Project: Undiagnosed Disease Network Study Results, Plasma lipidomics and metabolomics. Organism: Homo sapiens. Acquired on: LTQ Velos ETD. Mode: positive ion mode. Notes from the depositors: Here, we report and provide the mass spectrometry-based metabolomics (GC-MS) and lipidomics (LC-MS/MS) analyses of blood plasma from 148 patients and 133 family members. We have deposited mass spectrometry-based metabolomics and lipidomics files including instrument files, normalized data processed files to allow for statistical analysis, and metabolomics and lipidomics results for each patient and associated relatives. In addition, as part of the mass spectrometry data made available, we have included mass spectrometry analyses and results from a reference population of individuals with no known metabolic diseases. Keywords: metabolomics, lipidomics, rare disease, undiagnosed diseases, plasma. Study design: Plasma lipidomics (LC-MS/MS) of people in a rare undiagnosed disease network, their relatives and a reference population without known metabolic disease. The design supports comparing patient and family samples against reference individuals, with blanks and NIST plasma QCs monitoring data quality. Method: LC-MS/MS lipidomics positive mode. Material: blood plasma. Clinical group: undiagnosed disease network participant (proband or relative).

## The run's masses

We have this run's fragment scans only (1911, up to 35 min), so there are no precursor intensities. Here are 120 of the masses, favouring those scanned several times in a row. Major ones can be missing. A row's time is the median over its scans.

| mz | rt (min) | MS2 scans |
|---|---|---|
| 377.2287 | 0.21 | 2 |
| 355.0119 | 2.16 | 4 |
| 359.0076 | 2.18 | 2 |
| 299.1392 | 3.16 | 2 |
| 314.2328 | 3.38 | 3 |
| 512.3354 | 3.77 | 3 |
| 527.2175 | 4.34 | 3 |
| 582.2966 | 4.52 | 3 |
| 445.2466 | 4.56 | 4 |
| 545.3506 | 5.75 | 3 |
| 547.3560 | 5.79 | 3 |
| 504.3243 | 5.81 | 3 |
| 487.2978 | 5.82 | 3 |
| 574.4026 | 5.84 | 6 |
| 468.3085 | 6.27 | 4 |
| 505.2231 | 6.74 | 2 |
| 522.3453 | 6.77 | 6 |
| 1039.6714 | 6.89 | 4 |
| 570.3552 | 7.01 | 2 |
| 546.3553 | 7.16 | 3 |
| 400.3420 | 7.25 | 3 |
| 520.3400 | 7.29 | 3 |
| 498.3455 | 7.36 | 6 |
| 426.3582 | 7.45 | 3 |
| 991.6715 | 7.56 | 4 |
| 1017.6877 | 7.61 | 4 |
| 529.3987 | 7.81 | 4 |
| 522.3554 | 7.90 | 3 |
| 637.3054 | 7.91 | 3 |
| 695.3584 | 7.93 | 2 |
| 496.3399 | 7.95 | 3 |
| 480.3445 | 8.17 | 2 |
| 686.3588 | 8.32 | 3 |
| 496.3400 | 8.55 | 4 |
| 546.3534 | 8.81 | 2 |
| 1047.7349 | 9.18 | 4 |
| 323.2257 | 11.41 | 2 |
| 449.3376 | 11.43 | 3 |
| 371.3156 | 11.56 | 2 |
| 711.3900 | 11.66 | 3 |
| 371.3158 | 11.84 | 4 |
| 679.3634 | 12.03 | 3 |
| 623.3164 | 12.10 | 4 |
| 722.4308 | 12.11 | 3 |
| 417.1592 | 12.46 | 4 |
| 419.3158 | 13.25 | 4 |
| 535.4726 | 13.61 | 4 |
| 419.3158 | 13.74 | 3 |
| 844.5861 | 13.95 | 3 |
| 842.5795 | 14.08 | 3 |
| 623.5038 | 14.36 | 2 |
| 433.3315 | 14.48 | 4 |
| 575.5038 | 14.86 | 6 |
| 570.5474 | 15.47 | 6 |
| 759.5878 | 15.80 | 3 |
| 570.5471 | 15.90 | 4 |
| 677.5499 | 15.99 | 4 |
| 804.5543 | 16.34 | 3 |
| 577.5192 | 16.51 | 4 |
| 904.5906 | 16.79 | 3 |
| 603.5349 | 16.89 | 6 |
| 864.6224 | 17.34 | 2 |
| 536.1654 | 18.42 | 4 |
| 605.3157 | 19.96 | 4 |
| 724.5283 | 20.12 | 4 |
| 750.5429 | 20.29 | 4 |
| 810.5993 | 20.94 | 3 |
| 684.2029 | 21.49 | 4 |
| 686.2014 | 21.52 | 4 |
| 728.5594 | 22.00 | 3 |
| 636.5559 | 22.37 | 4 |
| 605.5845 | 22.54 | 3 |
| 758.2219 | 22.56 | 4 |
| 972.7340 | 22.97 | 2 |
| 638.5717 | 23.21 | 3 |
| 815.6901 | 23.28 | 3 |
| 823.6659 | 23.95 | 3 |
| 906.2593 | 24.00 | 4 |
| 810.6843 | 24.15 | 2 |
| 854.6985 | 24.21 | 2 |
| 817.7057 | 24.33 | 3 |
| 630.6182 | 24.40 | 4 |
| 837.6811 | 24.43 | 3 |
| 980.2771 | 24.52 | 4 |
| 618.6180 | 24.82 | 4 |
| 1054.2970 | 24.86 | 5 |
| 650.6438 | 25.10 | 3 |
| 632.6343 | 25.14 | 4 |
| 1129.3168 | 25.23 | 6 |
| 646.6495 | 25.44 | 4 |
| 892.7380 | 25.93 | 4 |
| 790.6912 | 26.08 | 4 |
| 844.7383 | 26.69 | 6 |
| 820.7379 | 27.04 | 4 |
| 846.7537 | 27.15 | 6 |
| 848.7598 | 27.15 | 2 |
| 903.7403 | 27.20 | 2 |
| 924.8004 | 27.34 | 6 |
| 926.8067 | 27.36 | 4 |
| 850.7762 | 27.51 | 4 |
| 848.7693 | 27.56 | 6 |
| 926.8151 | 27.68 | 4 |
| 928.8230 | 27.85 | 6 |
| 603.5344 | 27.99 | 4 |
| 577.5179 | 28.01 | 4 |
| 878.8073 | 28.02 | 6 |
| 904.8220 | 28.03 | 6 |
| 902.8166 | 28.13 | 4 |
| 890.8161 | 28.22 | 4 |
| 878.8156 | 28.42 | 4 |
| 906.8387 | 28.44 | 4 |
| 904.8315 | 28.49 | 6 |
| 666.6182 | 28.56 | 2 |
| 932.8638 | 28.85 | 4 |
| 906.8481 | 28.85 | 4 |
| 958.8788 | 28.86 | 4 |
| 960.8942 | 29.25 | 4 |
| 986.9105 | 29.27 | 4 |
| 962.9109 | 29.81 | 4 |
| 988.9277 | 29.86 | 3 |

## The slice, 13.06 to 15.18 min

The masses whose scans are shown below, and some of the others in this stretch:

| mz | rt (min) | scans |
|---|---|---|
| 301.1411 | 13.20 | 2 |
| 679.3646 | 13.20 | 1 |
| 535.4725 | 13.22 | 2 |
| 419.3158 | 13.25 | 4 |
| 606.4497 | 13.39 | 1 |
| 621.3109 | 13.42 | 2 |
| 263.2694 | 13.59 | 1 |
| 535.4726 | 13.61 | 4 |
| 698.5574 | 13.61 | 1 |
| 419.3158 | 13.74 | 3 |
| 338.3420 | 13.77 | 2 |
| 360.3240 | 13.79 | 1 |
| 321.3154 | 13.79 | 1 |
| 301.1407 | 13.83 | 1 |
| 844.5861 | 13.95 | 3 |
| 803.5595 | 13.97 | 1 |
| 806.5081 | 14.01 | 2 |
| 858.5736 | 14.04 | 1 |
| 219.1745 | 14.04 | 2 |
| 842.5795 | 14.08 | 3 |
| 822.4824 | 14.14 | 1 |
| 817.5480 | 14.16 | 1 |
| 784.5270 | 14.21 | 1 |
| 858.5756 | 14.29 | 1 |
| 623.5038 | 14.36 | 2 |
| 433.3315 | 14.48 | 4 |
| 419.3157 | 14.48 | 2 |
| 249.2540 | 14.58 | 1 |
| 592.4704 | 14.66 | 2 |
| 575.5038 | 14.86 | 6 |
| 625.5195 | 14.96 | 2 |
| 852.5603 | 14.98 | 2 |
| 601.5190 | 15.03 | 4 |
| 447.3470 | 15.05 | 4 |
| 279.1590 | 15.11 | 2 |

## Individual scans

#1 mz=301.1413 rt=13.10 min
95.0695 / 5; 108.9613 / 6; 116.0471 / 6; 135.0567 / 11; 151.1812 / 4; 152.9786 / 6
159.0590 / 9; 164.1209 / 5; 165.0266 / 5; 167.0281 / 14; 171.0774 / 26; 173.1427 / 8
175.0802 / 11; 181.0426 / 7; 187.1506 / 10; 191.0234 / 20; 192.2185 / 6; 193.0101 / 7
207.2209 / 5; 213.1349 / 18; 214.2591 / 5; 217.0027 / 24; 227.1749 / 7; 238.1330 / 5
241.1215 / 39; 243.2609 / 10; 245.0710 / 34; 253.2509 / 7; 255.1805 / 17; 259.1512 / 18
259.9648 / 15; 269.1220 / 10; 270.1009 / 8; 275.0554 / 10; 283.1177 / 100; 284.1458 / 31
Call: The ion is C16H22NaO4+. Another ion of the same compound would help confirm this. Some main peaks are unassigned, so the spectrum may be mixed.

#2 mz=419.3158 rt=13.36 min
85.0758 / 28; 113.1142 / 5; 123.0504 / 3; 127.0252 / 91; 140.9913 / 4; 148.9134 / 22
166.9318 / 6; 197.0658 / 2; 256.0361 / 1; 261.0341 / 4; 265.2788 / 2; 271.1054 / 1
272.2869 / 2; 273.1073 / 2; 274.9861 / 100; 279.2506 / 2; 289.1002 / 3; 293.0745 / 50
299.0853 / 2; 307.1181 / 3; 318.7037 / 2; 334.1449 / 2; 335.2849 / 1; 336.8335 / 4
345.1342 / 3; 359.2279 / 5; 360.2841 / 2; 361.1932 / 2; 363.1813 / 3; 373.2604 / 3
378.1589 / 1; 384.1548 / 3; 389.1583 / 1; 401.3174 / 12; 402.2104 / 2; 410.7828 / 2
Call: The ion is C26H43O4+. This scan alone may not settle the call. Some main peaks are unassigned, so the spectrum may be mixed.

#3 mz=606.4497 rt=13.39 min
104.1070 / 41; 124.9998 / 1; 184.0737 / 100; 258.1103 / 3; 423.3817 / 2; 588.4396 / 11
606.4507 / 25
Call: Lipid: LPC 24:1 (C32H64NO7P, [M+H]+).
Peak assignments: 104.1070 C5H14NO+; 184.0737 C5H15NO4P+; 588.4396 C32H63NO6P+; 606.4507 precursor

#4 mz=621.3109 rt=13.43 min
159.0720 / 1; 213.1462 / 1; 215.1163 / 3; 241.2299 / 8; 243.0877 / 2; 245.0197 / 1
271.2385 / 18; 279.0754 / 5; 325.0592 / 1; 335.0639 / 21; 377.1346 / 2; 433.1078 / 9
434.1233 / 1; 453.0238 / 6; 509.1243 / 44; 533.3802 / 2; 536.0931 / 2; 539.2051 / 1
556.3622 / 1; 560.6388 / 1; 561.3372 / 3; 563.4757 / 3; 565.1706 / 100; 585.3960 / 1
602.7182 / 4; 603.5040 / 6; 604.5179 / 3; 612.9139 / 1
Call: The ion is C33H51O7P2+. This scan alone may not settle the call. Some main peaks are unassigned, so the spectrum may be mixed.

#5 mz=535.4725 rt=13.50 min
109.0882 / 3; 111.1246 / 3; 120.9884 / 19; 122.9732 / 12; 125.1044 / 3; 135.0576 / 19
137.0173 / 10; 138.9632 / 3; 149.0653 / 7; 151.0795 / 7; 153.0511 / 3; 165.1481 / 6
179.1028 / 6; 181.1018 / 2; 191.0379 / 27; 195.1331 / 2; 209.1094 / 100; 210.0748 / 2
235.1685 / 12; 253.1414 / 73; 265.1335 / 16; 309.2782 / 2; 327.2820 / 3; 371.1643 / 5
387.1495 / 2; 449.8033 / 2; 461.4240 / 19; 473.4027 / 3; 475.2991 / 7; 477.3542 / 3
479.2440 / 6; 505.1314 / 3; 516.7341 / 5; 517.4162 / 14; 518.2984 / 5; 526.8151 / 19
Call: The ion is C34H63O4+. This scan alone may not settle the call. Some main peaks are unassigned, so the spectrum may be mixed.

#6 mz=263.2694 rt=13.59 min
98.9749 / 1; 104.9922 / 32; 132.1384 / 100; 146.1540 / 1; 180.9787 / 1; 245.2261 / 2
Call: Ion formula probably C14H35N2O2+. This scan alone may not settle the call.
Peak assignments: 132.1384 C7H18NO+

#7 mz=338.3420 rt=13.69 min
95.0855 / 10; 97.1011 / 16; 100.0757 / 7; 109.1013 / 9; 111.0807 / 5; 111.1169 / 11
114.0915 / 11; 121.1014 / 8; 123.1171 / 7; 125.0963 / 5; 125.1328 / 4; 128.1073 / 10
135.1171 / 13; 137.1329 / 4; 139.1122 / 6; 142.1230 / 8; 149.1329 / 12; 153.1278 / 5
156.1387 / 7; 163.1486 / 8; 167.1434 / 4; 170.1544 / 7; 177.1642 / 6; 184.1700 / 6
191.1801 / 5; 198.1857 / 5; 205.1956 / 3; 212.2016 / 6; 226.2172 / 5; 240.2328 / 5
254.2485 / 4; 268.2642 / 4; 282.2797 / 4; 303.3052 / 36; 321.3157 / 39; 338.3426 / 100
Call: C22H43NO, seen as [M+H]+: FA 22:1 amide.
Peak assignments: 97.1011 C7H13+; 109.1013 C8H13+; 111.1169 C8H15+; 114.0915 C6H12NO+; 121.1014 C9H13+; 123.1171 C9H15+; 125.1328 C9H17+; 128.1073 C7H14NO+; 135.1171 C10H15+; 137.1329 C10H17+; 139.1122 C9H15O+; 142.1230 C8H16NO+; 149.1329 C11H17+; 153.1278 C10H17O+; 156.1387 C9H18NO+; 163.1486 C12H19+; 167.1434 C11H19O+; 170.1544 C10H20NO+; 177.1642 C13H21+; 184.1700 C11H22NO+; 198.1857 C12H24NO+; 212.2016 C13H26NO+; 226.2172 C14H28NO+; 240.2328 C15H30NO+; 254.2485 C16H32NO+; 268.2642 C17H34NO+; 282.2797 C18H36NO+; 303.3052 C22H39+; 321.3157 C22H41O+; 338.3426 precursor

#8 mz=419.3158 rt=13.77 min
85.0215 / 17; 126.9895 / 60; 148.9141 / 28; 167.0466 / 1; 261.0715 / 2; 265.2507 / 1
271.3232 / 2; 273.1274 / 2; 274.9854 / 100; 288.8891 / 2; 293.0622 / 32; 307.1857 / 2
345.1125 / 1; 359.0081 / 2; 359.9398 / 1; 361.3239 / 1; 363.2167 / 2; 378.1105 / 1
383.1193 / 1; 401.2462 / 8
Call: The ion is C26H43O4+. This scan alone may not settle the call. Some main peaks are unassigned, so the spectrum may be mixed.

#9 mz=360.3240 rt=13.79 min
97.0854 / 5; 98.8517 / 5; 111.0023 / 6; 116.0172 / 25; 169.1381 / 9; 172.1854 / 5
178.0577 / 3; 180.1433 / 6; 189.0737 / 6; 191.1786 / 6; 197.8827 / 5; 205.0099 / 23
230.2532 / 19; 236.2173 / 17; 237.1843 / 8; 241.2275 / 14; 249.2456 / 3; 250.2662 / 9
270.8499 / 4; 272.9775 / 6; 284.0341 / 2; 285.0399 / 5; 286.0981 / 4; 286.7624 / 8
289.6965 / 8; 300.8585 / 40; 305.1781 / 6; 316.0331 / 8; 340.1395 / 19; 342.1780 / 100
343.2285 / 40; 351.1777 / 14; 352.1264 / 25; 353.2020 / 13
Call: Appears at about the same time as scan 7, and together they fit one molecule, C22H43NO, as [M+H]+ there and [M+Na]+ here. That would make the ion C22H43NNaO+.

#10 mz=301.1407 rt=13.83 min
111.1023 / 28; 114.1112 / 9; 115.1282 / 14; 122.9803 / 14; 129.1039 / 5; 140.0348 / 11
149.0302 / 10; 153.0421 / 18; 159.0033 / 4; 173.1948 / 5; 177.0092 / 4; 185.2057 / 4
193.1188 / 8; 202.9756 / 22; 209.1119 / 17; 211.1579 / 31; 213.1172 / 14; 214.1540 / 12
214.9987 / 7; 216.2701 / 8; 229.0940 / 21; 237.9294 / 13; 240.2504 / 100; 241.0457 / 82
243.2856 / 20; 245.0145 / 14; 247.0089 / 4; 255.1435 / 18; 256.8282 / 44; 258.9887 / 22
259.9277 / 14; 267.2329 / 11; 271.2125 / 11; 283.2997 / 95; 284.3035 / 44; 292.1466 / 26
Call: Ion formula probably C16H22NaO4+. This scan alone may not settle the call. Some main peaks are unassigned, so the spectrum may be mixed.

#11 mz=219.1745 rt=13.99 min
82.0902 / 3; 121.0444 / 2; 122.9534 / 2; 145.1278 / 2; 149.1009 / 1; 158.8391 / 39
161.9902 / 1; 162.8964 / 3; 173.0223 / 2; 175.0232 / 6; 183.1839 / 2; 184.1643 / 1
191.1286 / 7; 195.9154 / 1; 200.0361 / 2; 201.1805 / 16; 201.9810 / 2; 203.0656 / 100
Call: Ion formula probably C15H23O+. This scan alone may not settle the call. Some main peaks are unassigned, so the spectrum may be mixed.

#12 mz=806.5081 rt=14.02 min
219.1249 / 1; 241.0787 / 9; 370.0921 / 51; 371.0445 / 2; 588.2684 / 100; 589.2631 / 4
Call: Ion formula probably C48H69N3NaO6+. This scan alone may not settle the call. Some main peaks are unassigned, so the spectrum may be mixed.

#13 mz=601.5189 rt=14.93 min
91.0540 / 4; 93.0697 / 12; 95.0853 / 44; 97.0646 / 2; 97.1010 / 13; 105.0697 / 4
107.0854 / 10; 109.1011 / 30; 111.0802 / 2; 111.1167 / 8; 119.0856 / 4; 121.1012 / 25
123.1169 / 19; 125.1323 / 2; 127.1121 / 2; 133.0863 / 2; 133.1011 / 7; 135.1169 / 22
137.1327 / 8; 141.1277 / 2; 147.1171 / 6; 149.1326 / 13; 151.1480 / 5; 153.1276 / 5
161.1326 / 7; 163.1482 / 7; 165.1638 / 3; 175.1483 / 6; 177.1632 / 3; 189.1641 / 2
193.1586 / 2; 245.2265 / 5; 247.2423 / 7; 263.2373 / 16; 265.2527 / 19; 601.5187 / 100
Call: Ion C39H69O4+, likely [M+H-H2O]+ of C39H70O5; structure open.
Peak assignments: 91.0540 C7H7+; 93.0697 C7H9+; 95.0853 C7H11+; 97.0646 C6H9O+; 97.1010 C7H13+; 105.0697 C8H9+; 107.0854 C8H11+; 109.1011 C8H13+; 111.0802 C7H11O+; 111.1167 C8H15+; 119.0856 C9H11+; 121.1012 C9H13+; 123.1169 C9H15+; 133.1011 C10H13+; 135.1169 C10H15+; 137.1327 C10H17+; 147.1171 C11H15+; 149.1326 C11H17+; 151.1480 C11H19+; 153.1276 C10H17O+; 161.1326 C12H17+; 163.1482 C12H19+; 165.1638 C12H21+; 175.1483 C13H19+; 177.1632 C13H21+; 189.1641 C14H21+; 245.2265 C18H29+; 247.2423 C18H31+; 263.2373 C18H31O+; 265.2527 C18H33O+; 601.5187 precursor

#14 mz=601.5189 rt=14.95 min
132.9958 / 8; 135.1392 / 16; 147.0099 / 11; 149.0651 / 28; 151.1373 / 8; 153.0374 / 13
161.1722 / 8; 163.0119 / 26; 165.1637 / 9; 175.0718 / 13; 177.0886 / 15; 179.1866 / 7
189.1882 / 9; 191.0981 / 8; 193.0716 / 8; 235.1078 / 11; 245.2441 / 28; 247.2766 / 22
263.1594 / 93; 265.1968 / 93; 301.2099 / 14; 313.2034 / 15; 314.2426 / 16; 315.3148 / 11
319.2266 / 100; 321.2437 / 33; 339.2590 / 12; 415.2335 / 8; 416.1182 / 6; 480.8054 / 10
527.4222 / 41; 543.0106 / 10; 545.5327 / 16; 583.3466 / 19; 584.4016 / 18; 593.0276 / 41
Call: Ion formula probably C39H69O4+. This scan alone may not settle the call.

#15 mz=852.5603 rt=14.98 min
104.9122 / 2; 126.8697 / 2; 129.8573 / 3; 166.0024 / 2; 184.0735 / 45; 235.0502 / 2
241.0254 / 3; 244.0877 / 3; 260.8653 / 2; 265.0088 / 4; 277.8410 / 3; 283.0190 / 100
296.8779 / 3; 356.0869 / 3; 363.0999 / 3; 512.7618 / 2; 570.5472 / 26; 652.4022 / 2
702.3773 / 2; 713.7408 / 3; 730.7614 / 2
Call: Ion formula probably C43H83NO13P+. Another ion of the same compound would help confirm this.

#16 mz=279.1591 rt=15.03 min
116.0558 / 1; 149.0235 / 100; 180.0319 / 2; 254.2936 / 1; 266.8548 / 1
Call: Ion C16H23O4+, likely [M+H]+ of C16H22O4; structure open. Likely class: Benzene and substituted derivatives.
Ranked candidates for C16H22O4 [M+H]+: Dibutyl phthalate, CCCCOC(=O)c1ccccc1C(=O)OCCCC (27%); Diisobutyl phthalate, CC(C)COC(=O)c1ccccc1C(=O)OCC(C)C (7%); Octyl hydrogen phthalate, CCCCCCCCOC(=O)c1ccccc1C(=O)O (7%); none of these (59%)
Peak assignments: 149.0235 C8H5O3+

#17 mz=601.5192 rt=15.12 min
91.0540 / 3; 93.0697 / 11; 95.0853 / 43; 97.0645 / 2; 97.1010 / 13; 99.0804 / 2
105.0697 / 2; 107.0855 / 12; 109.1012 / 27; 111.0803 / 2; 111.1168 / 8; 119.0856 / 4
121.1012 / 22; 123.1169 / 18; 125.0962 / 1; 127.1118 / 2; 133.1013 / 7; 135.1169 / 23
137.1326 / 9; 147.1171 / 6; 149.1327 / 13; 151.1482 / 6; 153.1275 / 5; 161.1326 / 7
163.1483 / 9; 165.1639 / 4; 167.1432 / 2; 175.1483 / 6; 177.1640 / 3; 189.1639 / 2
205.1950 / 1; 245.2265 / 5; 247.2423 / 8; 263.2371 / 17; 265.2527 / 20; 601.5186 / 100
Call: Ion C39H69O4+, likely [M+H-H2O]+ of C39H70O5; structure open.
Peak assignments: 91.0540 C7H7+; 93.0697 C7H9+; 95.0853 C7H11+; 97.0645 C6H9O+; 97.1010 C7H13+; 105.0697 C8H9+; 107.0855 C8H11+; 109.1012 C8H13+; 111.0803 C7H11O+; 111.1168 C8H15+; 119.0856 C9H11+; 121.1012 C9H13+; 123.1169 C9H15+; 133.1013 C10H13+; 135.1169 C10H15+; 137.1326 C10H17+; 147.1171 C11H15+; 149.1327 C11H17+; 151.1482 C11H19+; 153.1275 C10H17O+; 161.1326 C12H17+; 163.1483 C12H19+; 165.1639 C12H21+; 167.1432 C11H19O+; 175.1483 C13H19+; 177.1640 C13H21+; 189.1639 C14H21+; 245.2265 C18H29+; 247.2423 C18H31+; 263.2371 C18H31O+; 265.2527 C18H33O+; 601.5186 precursor

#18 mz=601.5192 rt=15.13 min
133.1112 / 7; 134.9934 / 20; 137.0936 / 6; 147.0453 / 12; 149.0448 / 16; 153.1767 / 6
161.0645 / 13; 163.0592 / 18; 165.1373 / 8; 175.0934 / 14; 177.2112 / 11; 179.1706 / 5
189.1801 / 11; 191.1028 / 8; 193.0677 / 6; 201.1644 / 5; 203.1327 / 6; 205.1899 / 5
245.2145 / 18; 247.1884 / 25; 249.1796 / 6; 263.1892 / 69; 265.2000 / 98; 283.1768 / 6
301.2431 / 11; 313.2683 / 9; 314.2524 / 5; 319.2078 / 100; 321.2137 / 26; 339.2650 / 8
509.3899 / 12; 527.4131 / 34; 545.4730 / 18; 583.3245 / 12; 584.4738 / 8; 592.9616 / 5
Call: Ion formula probably C39H69O4+. This scan alone may not settle the call. Some main peaks are unassigned, so the spectrum may be mixed.

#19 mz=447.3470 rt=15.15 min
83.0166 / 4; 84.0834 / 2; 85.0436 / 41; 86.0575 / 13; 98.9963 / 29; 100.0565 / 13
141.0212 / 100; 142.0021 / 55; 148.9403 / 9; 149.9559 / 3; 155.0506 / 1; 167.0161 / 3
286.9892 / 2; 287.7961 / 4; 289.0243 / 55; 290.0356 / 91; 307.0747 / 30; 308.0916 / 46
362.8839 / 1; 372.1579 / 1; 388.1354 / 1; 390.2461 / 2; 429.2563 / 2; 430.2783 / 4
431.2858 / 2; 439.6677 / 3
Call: Ion formula probably C28H47O4+. This scan alone may not settle the call. Some main peaks are unassigned, so the spectrum may be mixed.

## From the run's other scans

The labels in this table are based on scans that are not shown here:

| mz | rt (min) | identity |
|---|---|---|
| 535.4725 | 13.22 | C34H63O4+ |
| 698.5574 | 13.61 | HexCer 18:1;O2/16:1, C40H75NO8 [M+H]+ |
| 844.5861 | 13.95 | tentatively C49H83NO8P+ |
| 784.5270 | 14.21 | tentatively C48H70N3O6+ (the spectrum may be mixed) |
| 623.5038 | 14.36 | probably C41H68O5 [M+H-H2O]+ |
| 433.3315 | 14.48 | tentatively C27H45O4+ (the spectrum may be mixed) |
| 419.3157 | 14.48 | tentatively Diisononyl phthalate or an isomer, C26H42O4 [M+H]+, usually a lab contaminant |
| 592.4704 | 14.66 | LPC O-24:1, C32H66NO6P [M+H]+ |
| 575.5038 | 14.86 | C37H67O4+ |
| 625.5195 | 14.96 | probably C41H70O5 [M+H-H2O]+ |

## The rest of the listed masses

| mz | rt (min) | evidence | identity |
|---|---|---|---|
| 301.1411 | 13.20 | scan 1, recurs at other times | probably C16H22NaO4+ (the spectrum may be mixed) (perhaps background, or a peak's tail) |
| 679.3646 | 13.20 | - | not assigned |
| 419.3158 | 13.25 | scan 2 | probably C26H43O4+ (the spectrum may be mixed) |
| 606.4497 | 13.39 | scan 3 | LPC 24:1, C32H64NO7P [M+H]+ |
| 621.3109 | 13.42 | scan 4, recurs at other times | probably C33H51O7P2+ (the spectrum may be mixed) (perhaps background, or a peak's tail) |
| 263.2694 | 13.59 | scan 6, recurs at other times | tentatively C14H35N2O2+ (perhaps background, or a peak's tail) |
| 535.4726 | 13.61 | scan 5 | probably C34H63O4+ (the spectrum may be mixed) |
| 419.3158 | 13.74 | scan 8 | probably C26H43O4+ (the spectrum may be mixed) |
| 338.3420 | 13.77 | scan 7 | putatively FA 22:1 amide, C22H43NO [M+H]+, usually a lab contaminant |
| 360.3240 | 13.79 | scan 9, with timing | probably [M+Na]+ of the molecule that gives 338.3420 (putatively FA 22:1 amide), usually a lab contaminant |
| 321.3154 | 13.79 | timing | probably [M+H-NH3]+ of the molecule that gives 338.3420 (putatively FA 22:1 amide), usually a lab contaminant |
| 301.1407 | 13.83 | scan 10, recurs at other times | tentatively C16H22NaO4+ (the spectrum may be mixed) (perhaps background, or a peak's tail) |
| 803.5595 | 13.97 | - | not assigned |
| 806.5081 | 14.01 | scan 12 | tentatively C48H69N3NaO6+ (the spectrum may be mixed) |
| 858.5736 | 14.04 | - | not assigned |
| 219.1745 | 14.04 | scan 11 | tentatively C15H23O+ (the spectrum may be mixed) |
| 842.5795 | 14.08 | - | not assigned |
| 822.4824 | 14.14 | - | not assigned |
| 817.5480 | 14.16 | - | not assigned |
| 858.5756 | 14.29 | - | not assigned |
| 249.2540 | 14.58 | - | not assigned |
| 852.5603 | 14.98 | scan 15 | tentatively C43H83NO13P+ |
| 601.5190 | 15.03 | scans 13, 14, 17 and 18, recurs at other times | probably C39H70O5 [M+H-H2O]+ (perhaps background, or a peak's tail) |
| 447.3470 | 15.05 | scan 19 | tentatively C28H47O4+ (the spectrum may be mixed) |
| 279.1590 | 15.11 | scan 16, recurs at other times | probably C16H22O4 [M+H]+ (perhaps background, or a peak's tail) |

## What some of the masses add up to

- At 13.77 min, 3 masses probably come from one molecule, putatively FA 22:1 amide (C22H43NO), usually a lab contaminant: 338.3420 [M+H]+, 360.3240 [M+Na]+ and 321.3154 [M+H-NH3]+.